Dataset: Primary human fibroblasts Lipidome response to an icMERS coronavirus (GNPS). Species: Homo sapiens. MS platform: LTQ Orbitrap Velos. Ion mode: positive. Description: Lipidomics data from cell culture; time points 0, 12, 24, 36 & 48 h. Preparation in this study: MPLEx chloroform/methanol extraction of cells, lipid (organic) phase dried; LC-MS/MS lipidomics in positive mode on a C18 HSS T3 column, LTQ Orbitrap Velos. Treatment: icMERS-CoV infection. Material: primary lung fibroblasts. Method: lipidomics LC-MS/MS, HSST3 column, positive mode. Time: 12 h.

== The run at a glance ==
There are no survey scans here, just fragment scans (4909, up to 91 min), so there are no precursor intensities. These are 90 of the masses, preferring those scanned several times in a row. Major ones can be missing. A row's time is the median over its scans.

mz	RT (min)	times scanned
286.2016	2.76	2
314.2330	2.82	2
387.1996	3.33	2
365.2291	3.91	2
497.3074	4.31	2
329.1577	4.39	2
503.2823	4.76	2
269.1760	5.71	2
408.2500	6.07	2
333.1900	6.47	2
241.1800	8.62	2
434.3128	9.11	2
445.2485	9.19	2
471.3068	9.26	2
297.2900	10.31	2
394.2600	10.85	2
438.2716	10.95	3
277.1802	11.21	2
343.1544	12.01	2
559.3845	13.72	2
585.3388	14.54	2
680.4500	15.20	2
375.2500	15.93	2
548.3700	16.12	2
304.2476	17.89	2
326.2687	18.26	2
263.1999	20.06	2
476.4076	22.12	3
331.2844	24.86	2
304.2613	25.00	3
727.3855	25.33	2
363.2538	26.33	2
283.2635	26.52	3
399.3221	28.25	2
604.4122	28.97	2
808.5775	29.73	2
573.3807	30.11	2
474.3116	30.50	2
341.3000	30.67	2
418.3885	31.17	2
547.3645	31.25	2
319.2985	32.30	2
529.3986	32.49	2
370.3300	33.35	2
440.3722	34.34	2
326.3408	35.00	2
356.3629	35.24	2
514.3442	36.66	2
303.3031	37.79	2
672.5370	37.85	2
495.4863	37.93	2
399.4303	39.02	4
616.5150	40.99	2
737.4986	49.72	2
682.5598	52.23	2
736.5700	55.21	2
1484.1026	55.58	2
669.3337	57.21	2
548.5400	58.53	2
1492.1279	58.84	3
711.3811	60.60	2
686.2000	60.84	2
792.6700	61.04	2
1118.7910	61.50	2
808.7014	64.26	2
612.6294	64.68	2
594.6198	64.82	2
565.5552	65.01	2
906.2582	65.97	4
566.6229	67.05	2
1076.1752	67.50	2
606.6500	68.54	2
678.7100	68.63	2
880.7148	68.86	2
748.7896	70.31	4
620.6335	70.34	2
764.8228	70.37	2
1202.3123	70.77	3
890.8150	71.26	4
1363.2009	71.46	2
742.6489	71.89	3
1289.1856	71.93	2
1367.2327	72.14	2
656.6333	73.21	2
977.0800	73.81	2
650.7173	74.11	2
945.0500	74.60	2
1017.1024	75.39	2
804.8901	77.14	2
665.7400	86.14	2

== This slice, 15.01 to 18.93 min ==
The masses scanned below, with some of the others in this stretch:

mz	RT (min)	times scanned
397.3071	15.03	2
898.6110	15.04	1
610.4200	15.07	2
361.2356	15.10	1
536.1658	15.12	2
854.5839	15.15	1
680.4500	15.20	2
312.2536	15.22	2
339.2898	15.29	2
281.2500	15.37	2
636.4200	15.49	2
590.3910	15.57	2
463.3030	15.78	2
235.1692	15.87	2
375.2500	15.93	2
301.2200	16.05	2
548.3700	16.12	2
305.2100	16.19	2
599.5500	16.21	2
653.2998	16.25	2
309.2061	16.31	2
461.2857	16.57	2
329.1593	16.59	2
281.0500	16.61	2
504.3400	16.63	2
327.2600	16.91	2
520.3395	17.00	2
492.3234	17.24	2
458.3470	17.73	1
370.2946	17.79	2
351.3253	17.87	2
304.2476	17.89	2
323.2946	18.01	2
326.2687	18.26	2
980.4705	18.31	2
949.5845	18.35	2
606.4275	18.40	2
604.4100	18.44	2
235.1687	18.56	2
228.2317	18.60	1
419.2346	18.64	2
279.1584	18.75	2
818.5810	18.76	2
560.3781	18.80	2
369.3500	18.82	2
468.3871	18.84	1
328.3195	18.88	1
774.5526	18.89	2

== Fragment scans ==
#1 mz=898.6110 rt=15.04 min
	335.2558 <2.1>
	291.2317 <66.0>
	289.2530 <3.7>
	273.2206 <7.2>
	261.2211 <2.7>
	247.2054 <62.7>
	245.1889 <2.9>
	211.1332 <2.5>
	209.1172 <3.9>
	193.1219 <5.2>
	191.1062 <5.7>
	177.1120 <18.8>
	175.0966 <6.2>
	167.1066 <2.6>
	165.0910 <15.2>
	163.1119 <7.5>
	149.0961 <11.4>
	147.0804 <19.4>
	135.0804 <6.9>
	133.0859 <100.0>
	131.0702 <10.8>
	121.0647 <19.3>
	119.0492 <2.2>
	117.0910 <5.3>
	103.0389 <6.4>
[M+NH4]+ of C45H84O16; a weak lead is CCCCCCCCCc1ccc(OCCOCCOCCOCCOCCOCCOCCOCCOCCOCCOCCOCCOCCOCCOCCO)cc1 or something close to it. (p = 0.52).
Peaks:
  103.0389 = C4H7O3+
  117.0910 = C6H13O2+
  121.0647 = C8H9O+
  131.0702 = C6H11O3+
  133.0859 = C6H13O3+
  135.0804 = C9H11O+
  147.0804 = C10H11O+
  149.0961 = C10H13O+
  163.1119 = C11H15O+
  165.0910 = C10H13O2+
  175.0966 = C8H15O4+
  177.1120 = C8H17O4+
  191.1062 = C12H15O2+
  193.1219 = C12H17O2+
  247.2054 = C17H27O+
  273.2206 = C19H29O+
  291.2317 = C19H31O2+
Ranked candidates for C45H84O16 [M+NH4]+:
  CCCCCCCCCc1ccc(OCCOCCOCCOCCOCCOCCOCCOCCOCCOCCOCCOCCOCCOCCOCCO)cc1 16%
  CCCCCC(C)(CC)c1ccc(OCCOCCOCCOCCOCCOCCOCCOCCOCCOCCOCCOCCOCCOCCOCCO)cc1 4%
  not listed 80%

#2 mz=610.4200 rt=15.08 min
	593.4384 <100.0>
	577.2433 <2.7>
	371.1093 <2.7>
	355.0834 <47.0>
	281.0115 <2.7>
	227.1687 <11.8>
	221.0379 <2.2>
Reads as siloxane background ion. This scan alone may not settle the call. (p = 0.93)

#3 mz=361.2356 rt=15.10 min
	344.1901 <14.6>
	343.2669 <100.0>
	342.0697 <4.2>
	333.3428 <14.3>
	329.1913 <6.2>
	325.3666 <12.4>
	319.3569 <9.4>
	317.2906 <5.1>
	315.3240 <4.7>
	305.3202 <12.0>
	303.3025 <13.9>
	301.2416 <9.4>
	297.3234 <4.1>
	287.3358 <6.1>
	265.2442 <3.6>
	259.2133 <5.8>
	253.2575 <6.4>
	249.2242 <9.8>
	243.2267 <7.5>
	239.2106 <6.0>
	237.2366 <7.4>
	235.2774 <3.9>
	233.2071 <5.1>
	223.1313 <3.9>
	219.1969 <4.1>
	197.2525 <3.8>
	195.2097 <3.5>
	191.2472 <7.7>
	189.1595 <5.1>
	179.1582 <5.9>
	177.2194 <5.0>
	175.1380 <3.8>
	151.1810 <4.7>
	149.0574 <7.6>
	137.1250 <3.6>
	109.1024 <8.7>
Tentative composition C20H34NaO4+. Another ion of the same compound would help confirm this.

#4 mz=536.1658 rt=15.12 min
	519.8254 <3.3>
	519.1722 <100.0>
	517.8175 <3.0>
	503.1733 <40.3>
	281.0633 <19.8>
Reads as siloxane background ion. This scan alone may not settle the call. (p = 0.93)

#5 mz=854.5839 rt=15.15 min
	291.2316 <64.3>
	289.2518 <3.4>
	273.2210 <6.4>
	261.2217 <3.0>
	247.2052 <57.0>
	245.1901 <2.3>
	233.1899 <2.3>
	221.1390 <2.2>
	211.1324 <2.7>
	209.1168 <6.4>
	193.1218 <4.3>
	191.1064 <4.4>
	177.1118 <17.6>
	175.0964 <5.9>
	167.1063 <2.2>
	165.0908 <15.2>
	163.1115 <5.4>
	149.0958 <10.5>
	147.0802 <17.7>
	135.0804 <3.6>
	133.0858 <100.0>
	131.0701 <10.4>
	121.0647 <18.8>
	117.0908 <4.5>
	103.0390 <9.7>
[M+NH4]+ of C43H80O15; a weak lead is CCCCCCCCCc1ccc(OCCOCCOCCOCCOCCOCCOCCOCCOCCOCCOCCOCCOCCOCCO)cc1 or something close to it. (p = 0.52). Class: Phenol ethers.
Peaks:
  103.0390 = C4H7O3+
  117.0908 = C6H13O2+
  121.0647 = C8H9O+
  131.0701 = C6H11O3+
  133.0858 = C6H13O3+
  147.0802 = C10H11O+
  149.0958 = C10H13O+
  163.1115 = C11H15O+
  165.0908 = C10H13O2+
  175.0964 = C8H15O4+
  177.1118 = C8H17O4+
  191.1064 = C12H15O2+
  193.1218 = C12H17O2+
  209.1168 = C12H17O3+
  247.2052 = C17H27O+
  273.2210 = C19H29O+
  291.2316 = C19H31O2+
Ranked candidates for C43H80O15 [M+NH4]+:
  CCCCCCCCCc1ccc(OCCOCCOCCOCCOCCOCCOCCOCCOCCOCCOCCOCCOCCOCCO)cc1 15%
  CCC(C)CCC(CC)c1ccc(OCCOCCOCCOCCOCCOCCOCCOCCOCCOCCOCCOCCOCCOCCO)cc1 4%
  CCCCCCC(C)(C)c1ccc(OCCOCCOCCOCCOCCOCCOCCOCCOCCOCCOCCOCCOCCOCCO)cc1 3%
  not listed 78%

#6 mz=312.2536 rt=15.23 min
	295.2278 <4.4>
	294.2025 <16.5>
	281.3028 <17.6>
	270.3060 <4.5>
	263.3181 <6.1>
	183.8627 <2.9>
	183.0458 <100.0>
Tentative composition C18H34NO3+. This scan alone may not settle the call. Much of the strong signal is not assigned to this ion.

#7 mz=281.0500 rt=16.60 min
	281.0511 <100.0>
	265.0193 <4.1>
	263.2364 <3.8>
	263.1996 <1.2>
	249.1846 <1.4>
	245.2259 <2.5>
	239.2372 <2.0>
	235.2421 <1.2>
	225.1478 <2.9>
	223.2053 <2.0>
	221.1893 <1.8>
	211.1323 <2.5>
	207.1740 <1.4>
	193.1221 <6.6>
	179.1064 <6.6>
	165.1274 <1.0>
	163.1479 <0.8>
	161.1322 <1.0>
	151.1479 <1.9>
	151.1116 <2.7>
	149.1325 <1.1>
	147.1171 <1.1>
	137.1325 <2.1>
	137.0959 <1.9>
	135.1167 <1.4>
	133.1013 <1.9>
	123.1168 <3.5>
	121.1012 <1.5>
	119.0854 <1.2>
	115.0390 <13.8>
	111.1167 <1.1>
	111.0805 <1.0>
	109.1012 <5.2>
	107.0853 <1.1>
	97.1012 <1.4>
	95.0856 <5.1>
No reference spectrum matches. Formula: undetermined. Fragments with one fitting formula: 119.0854 C9H11+, 115.0390 C5H7O3+, 95.0856 C7H11+.

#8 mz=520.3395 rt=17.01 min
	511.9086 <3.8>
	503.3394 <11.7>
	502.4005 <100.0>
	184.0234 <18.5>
The ion is C26H51NO7P+. This scan alone may not settle the call. Much of the strong signal is not assigned to this ion.

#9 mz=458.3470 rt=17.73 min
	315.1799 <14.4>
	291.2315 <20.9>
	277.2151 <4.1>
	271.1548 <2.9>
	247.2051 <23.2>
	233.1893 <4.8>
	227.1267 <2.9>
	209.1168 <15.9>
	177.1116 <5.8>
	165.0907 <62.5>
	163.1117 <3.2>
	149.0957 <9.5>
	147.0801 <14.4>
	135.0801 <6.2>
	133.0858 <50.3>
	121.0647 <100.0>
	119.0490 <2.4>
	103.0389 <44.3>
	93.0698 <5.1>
[M+NH4]+ of C25H44O6; a weak lead is CCCCCCC(C)(C)c1ccc(OCCOCCOCCOCCOCCO)cc1 or something close to it. (p = 0.51). Class: Benzene and substituted derivatives.
Peaks:
  93.0698 = C7H9+
  103.0389 = C4H7O3+
  121.0647 = C8H9O+
  135.0801 = C9H11O+
  147.0801 = C10H11O+
  149.0957 = C10H13O+
  165.0907 = C10H13O2+
  209.1168 = C12H17O3+
  233.1893 = C16H25O+
  247.2051 = C17H27O+
  315.1799 = C16H27O6+
Ranked candidates for C25H44O6 [M+NH4]+:
  CCCCCCC(C)(C)c1ccc(OCCOCCOCCOCCOCCO)cc1 22%
  CCCCCCCCCc1ccc(OCCOCCOCCOCCOCCO)cc1 16%
  not listed 62%

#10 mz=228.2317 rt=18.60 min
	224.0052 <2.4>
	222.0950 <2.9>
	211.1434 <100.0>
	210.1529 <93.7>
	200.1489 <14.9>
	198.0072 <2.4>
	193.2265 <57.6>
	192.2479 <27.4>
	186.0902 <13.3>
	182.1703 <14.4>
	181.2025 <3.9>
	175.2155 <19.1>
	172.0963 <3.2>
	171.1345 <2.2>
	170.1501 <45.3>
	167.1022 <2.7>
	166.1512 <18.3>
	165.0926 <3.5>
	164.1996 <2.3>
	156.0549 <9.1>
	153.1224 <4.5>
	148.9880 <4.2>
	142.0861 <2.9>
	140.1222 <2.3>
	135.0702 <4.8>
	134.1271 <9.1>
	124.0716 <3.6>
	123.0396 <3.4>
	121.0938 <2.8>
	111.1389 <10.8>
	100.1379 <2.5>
Tentative composition C14H30NO+. This scan alone may not settle the call. Much of the strong signal is not assigned to this ion.

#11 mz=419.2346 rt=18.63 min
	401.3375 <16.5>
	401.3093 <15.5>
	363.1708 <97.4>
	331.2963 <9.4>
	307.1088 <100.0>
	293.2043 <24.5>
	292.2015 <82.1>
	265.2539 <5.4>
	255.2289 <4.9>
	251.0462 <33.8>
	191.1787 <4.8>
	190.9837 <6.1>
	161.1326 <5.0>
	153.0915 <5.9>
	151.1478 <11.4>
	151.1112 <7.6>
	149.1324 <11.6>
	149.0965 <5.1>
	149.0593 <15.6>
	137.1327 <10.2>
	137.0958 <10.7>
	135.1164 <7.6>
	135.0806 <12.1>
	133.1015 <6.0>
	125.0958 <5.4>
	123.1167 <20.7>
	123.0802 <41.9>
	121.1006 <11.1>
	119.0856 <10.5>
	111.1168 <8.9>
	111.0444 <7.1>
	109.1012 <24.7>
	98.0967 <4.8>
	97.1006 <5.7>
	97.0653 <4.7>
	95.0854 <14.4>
Likely formula C24H35O4P ([M+H]+, ion C24H36O4P+). This scan alone may not settle the call. (p = 0.86).
Peaks:
  95.0854 = C7H11+
  97.0653 = C6H9O+
  97.1006 = C7H13+
  109.1012 = C8H13+
  111.1168 = C8H15+
  119.0856 = C9H11+
  121.1006 = C9H13+
  123.0802 = C8H11O+
  123.1167 = C9H15+
  125.0958 = C8H13O+
  133.1015 = C10H13+
  135.0806 = C9H11O+
  135.1164 = C10H15+
  137.0958 = C9H13O+
  137.1327 = C10H17+
  149.0965 = C10H13O+
  149.1324 = C11H17+
  151.1112 = C10H15O+
  151.1478 = C11H19+
  161.1326 = C12H17+
  191.1787 = C14H23+
  251.0462 = C12H12O4P+
  265.2539 = C18H33O+
  307.1088 = C16H20O4P+
  363.1708 = C20H28O4P+ (loss of C4H8)

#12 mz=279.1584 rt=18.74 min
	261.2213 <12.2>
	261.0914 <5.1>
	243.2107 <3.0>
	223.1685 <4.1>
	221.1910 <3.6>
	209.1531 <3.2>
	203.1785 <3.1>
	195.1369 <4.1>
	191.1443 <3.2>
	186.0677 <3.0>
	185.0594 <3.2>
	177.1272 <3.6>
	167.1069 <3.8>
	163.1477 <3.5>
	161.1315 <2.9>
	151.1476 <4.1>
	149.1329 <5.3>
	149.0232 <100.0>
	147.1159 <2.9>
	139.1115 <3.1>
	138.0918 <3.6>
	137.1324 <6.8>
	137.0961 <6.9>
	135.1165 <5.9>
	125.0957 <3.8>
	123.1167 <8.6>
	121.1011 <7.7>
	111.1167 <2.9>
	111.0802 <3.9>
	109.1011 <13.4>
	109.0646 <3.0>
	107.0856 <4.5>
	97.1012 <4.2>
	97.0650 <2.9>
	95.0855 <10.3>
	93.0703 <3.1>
Likely formula C16H22O4 ([M+H]+, ion C16H23O4+). (p = 0.96). Class: Benzene and substituted derivatives.
Peaks:
  95.0855 = C7H11+
  97.1012 = C7H13+
  107.0856 = C8H11+
  109.1011 = C8H13+
  121.1011 = C9H13+
  123.1167 = C9H15+
  135.1165 = C10H15+
  137.0961 = C9H13O+
  137.1324 = C10H17+
  149.0232 = C8H5O3+
  149.1329 = C11H17+
  151.1476 = C11H19+
  195.1369 = C12H19O2+ (loss of C4H4O2)
  223.1685 = C14H23O2+ (loss of C2O2)
Ranked candidates for C16H22O4 [M+H]+:
  Dibutyl phthalate, CCCCOC(=O)c1ccccc1C(=O)OCCCC 20%
  Diisobutyl phthalate, CC(C)COC(=O)c1ccccc1C(=O)OCC(C)C 11%
  MEHP, CCCCC(CC)COC(=O)c1ccccc1C(=O)O 6%
  Octyl hydrogen phthalate, CCCCCCCCOC(=O)c1ccccc1C(=O)O 4%
  not listed 59%

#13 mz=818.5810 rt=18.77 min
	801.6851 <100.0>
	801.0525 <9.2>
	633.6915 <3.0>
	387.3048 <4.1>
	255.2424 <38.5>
The ion is C40H84NO15+. This scan alone may not settle the call. Much of the strong signal is not assigned to this ion.

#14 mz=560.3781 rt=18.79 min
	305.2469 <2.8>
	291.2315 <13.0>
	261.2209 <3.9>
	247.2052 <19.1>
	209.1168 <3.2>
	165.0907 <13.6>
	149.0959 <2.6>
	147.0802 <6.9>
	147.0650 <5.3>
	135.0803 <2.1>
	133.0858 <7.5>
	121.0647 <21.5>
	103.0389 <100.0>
[M+NH4]+ of C29H50O9; a weak lead is CCCCCCCCCc1ccc(OCCOCCOCCOCCOCCOCCOCC(=O)O)cc1 or something close to it. (p = 0.50).
Peaks:
  103.0389 = C4H7O3+
  121.0647 = C8H9O+
  133.0858 = C6H13O3+
  147.0650 = C6H11O4+
  147.0802 = C10H11O+
  165.0907 = C10H13O2+
  247.2052 = C17H27O+
  291.2315 = C19H31O2+
Ranked candidates for C29H50O9 [M+NH4]+:
  CCCCCCCCCc1ccc(OCCOCCOCCOCCOCCOCCOCC(=O)O)cc1 13%
  CCC(C)CCC(CC)c1ccc(OCCOCCOCCOCCOCCOCCOCC(=O)O)cc1 6%
  not listed 81%

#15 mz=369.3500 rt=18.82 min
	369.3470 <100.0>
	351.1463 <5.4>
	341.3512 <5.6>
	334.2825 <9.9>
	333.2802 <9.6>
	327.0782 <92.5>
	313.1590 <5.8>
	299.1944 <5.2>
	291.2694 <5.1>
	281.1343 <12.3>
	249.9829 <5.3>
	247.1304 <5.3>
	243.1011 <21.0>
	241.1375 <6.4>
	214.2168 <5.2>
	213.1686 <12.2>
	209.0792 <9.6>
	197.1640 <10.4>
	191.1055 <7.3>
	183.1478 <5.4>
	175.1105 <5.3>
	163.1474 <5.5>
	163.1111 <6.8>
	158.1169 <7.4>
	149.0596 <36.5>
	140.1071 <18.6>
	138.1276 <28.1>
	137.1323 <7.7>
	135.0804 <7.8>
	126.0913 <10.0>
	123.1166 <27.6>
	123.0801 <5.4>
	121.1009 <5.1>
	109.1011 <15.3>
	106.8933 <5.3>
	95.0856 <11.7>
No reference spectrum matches. Formula: undetermined. Fragments with one fitting formula: 138.1276 C9H16N+, 137.1323 C10H17+, 109.1011 C8H13+, 95.0856 C7H11+.

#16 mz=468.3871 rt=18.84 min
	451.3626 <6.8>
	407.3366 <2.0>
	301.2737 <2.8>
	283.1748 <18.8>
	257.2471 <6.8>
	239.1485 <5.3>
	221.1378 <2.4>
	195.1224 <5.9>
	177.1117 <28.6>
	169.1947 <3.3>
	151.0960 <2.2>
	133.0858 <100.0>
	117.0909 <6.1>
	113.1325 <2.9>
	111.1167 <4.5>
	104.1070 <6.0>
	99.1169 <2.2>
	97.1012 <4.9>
Likely formula C24H50O7 ([M+NH4]+, ion C24H54NO7+). (p = 0.90). Class: Organooxygen compounds. This scan alone may not settle the call.
Peaks:
  97.1012 = C7H13+
  111.1167 = C8H15+
  117.0909 = C6H13O2+
  195.1224 = C8H19O5+
  239.1485 = C10H23O6+
  257.2471 = C16H33O2+
  283.1748 = C12H27O7+
  451.3626 = C24H51O7+ (loss of NH3)
Ranked candidates for C24H50O7 [M+NH4]+:
  Hexaethylene glycol monododecyl ether, CCCCCCCCCCCCOCCOCCOCCOCCOCCOCCO 49%
  not listed 51%

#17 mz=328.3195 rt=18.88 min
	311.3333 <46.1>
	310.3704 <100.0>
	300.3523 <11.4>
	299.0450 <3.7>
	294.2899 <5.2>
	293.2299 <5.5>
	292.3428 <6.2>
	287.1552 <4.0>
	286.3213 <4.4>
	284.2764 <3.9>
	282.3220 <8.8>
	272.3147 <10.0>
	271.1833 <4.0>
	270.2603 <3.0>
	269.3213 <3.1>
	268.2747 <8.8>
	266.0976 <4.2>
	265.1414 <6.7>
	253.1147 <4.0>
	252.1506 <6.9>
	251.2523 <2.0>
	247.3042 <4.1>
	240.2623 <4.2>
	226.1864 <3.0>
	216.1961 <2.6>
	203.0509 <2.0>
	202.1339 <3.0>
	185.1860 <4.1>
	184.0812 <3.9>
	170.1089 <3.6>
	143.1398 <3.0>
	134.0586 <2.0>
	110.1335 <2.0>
Tentative composition C20H42NO2+. This scan alone may not settle the call.

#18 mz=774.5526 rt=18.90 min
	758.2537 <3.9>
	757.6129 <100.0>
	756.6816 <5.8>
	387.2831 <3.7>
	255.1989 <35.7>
The ion is C38H80NO14+. This scan alone may not settle the call. Much of the strong signal is not assigned to this ion.

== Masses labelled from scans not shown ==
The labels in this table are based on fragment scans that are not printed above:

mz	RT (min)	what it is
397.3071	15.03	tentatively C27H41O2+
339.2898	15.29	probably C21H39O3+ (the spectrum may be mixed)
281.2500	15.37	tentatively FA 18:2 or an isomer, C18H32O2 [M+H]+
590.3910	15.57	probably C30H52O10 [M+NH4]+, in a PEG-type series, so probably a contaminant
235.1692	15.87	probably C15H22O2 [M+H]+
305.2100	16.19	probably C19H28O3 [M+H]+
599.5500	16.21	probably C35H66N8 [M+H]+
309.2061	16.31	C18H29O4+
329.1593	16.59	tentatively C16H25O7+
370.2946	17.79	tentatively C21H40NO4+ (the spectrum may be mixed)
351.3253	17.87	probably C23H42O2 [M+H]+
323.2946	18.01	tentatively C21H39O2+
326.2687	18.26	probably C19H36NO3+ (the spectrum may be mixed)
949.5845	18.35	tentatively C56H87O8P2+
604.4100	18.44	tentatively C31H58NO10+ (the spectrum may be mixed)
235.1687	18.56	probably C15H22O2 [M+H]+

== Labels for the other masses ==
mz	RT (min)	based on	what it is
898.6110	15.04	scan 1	tentatively CCCCCCCCCc1ccc(OCCOCCOCCOCCOCCOCCOCCOCCOCCOCCOCCOCCOCCOCCOCCO)cc1 or an isomer, C45H84O16 [M+NH4]+, usually a lab contaminant
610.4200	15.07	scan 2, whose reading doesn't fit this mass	unknown
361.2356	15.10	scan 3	tentatively C20H34NaO4+
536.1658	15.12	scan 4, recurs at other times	probably a siloxane background ion (perhaps background, or a peak's tail)
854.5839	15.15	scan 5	tentatively CCCCCCCCCc1ccc(OCCOCCOCCOCCOCCOCCOCCOCCOCCOCCOCCOCCOCCOCCO)cc1 or an isomer, C43H80O15 [M+NH4]+, usually a lab contaminant
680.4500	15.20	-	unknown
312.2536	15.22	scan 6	tentatively C18H34NO3+ (the spectrum may be mixed)
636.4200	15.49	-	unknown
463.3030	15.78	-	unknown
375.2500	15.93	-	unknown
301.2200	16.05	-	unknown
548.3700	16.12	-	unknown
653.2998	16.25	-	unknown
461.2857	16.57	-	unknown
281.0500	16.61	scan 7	unknown
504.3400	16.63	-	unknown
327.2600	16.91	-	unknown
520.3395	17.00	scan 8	probably C26H51NO7P+ (the spectrum may be mixed)
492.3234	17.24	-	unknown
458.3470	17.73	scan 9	tentatively CCCCCCC(C)(C)c1ccc(OCCOCCOCCOCCOCCO)cc1 or an isomer, C25H44O6 [M+NH4]+, usually a lab contaminant
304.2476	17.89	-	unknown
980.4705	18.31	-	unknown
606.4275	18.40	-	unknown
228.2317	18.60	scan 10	tentatively C14H30NO+ (the spectrum may be mixed)
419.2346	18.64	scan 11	probably C24H35O4P [M+H]+
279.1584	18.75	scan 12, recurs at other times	probably C16H22O4 [M+H]+ (perhaps background, or a peak's tail)
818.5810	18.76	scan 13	probably C40H84NO15+ (the spectrum may be mixed)
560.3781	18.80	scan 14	tentatively CCCCCCCCCc1ccc(OCCOCCOCCOCCOCCOCCOCC(=O)O)cc1 or an isomer, C29H50O9 [M+NH4]+, usually a lab contaminant
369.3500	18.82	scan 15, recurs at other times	unknown (perhaps background, or a peak's tail)
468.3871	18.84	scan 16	probably C24H50O7 [M+NH4]+
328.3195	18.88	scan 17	tentatively C20H42NO2+
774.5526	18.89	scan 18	probably C38H80NO14+ (the spectrum may be mixed)